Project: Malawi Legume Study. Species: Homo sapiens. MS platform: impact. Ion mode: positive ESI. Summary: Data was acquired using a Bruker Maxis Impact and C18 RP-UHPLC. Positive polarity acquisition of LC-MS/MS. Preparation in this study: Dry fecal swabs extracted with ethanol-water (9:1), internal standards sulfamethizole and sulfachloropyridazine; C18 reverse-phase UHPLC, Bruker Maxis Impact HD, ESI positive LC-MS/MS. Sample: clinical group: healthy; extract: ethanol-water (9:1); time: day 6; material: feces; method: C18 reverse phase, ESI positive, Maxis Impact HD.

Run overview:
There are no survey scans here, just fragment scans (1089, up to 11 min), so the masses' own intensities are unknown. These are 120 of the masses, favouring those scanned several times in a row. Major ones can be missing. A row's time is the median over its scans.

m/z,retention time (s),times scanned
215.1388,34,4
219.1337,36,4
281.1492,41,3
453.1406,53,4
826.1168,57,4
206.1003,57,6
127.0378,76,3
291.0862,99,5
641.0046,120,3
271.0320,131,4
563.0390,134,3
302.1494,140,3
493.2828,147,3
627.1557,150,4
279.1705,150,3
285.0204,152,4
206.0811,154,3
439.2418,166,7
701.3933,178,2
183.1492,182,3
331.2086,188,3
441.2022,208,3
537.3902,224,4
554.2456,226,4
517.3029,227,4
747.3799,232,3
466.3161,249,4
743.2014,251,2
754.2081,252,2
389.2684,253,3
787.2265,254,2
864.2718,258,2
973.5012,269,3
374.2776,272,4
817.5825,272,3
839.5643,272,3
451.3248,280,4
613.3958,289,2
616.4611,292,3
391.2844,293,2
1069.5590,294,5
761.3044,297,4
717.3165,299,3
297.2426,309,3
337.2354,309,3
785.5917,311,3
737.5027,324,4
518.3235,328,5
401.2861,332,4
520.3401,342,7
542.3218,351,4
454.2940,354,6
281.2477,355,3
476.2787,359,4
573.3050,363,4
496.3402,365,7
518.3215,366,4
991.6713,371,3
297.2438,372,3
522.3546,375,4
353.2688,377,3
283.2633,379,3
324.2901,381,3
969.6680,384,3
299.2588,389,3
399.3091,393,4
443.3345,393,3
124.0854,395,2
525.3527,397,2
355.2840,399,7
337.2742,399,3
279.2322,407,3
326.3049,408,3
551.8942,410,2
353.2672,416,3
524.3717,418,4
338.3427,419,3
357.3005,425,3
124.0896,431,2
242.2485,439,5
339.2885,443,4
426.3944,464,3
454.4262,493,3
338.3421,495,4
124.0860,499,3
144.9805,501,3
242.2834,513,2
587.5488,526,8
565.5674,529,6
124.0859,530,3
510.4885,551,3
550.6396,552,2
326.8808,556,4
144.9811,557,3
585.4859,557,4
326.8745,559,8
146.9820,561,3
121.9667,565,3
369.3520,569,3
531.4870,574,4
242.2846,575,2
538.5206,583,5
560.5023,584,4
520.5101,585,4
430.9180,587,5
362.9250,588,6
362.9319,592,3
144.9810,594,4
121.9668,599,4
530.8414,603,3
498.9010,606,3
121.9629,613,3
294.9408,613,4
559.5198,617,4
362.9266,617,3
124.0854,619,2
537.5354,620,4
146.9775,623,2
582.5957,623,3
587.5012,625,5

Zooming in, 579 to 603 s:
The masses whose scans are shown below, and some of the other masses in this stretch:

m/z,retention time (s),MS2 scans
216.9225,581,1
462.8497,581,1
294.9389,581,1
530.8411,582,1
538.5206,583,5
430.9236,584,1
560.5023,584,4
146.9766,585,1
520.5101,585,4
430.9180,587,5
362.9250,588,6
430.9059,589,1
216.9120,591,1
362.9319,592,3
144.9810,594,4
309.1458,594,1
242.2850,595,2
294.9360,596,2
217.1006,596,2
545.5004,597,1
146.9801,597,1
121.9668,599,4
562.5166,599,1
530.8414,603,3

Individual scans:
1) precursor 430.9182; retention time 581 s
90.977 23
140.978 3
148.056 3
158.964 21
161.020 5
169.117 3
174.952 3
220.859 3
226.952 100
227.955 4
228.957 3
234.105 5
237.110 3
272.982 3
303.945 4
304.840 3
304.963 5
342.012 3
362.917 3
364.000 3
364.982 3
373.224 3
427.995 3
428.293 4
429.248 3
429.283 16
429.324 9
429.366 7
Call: Likely inorganic or metal-containing ion.

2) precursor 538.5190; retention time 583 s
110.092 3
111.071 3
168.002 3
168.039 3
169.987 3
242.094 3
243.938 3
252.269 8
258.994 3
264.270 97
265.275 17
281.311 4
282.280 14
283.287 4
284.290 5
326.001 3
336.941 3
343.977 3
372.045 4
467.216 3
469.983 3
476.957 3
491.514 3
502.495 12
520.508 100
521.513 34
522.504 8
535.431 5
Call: Fragments are those of a ceramide. Mass fits Cer 18:1;O2/16:0, C34H67NO3, as [M+H]+.
Fragment ions: 520.508: C34H66NO2+ (loss of H2O); 502.495: C34H64NO+ (loss of 2 H2O); 282.280: C18H36NO+; 264.270: C18H34N+; 252.269: C17H34N+

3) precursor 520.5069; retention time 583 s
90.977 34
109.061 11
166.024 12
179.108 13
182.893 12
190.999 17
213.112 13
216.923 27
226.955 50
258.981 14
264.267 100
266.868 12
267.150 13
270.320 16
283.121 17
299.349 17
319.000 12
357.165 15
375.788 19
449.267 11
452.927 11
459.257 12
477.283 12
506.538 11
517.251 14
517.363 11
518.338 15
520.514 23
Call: Appears at about the same time as scan 2, and together they fit one molecule, C34H67NO3, as [M+H]+ there and [M+H-H2O]+ here. So this ion is probably C34H66NO2+.

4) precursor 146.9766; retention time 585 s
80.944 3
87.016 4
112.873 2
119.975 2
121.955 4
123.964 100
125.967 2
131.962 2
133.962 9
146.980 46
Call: Likely inorganic or metal-containing ion.

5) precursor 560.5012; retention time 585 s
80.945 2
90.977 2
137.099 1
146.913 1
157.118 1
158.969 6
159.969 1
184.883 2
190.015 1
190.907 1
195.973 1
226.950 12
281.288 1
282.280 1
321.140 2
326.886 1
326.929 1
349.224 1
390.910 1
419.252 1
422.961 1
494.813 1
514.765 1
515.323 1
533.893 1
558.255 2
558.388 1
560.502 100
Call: Elutes with scan 2, and together they fit one molecule, C34H67NO3, as [M+H]+ there and [M+Na]+ here. Without that clue: Ion formula probably C36H66NO3+. A better scan would help confirm this.

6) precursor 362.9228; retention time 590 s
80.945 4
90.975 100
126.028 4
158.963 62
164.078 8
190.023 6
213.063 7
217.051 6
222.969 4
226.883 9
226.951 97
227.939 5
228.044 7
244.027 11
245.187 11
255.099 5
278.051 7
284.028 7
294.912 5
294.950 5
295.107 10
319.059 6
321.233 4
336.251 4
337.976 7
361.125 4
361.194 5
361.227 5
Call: Likely salt cluster ion.

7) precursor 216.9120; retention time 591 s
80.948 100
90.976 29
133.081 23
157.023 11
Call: Likely inorganic or metal-containing ion.

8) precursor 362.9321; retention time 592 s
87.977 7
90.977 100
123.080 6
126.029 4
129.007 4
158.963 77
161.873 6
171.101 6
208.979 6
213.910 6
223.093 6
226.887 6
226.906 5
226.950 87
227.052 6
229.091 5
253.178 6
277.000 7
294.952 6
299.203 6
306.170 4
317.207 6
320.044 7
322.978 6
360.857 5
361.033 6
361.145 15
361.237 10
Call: Likely inorganic or metal-containing ion.

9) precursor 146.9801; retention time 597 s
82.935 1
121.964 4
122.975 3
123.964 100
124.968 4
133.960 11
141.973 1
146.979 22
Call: Likely inorganic or metal-containing ion.

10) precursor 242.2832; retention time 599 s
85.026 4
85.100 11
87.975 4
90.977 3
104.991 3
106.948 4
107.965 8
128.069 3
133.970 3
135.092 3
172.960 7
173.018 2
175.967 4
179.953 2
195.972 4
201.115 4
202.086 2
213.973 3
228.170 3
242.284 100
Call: The ion is C16H36N+. A better scan would help confirm this.

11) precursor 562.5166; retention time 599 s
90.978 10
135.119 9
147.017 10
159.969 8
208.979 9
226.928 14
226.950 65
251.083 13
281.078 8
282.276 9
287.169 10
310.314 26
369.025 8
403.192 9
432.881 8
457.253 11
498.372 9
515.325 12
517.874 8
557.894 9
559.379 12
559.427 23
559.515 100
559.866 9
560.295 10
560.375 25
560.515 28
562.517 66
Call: The ion is C36H68NO3+. A better scan would help confirm this. Much of the strong signal is not assigned to this ion.

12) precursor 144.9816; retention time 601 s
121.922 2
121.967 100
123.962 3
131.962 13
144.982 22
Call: Likely inorganic or metal-containing ion.

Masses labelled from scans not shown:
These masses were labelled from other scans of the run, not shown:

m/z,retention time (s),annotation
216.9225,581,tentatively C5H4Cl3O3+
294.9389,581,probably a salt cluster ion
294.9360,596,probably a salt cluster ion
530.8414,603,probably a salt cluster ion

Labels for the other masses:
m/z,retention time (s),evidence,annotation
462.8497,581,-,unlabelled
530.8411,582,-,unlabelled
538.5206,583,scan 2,"Cer 18:1;O2/16:0, C34H67NO3 [M+H]+"
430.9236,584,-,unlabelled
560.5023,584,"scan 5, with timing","tentatively C36H66NO3+, though it may just be [M+Na]+ of the molecule that gives 538.5206 (Cer 18:1;O2/16:0)"
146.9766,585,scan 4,probably an inorganic or metal-containing ion
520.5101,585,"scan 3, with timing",probably [M+H-H2O]+ of the molecule that gives 538.5206 (Cer 18:1;O2/16:0)
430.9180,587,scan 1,probably an inorganic or metal-containing ion
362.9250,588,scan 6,probably a salt cluster ion
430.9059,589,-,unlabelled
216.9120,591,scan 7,probably an inorganic or metal-containing ion
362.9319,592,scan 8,probably an inorganic or metal-containing ion
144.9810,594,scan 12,probably an inorganic or metal-containing ion
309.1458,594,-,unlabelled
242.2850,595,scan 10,probably C16H36N+
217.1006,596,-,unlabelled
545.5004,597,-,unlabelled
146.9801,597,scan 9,probably an inorganic or metal-containing ion
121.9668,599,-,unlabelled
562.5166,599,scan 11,probably C36H68NO3+ (the spectrum may be mixed)

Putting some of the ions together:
- At 583 s, 2 masses probably come from one molecule, Cer 18:1;O2/16:0 (C34H67NO3): 538.5206 [M+H]+ and 520.5101 [M+H-H2O]+.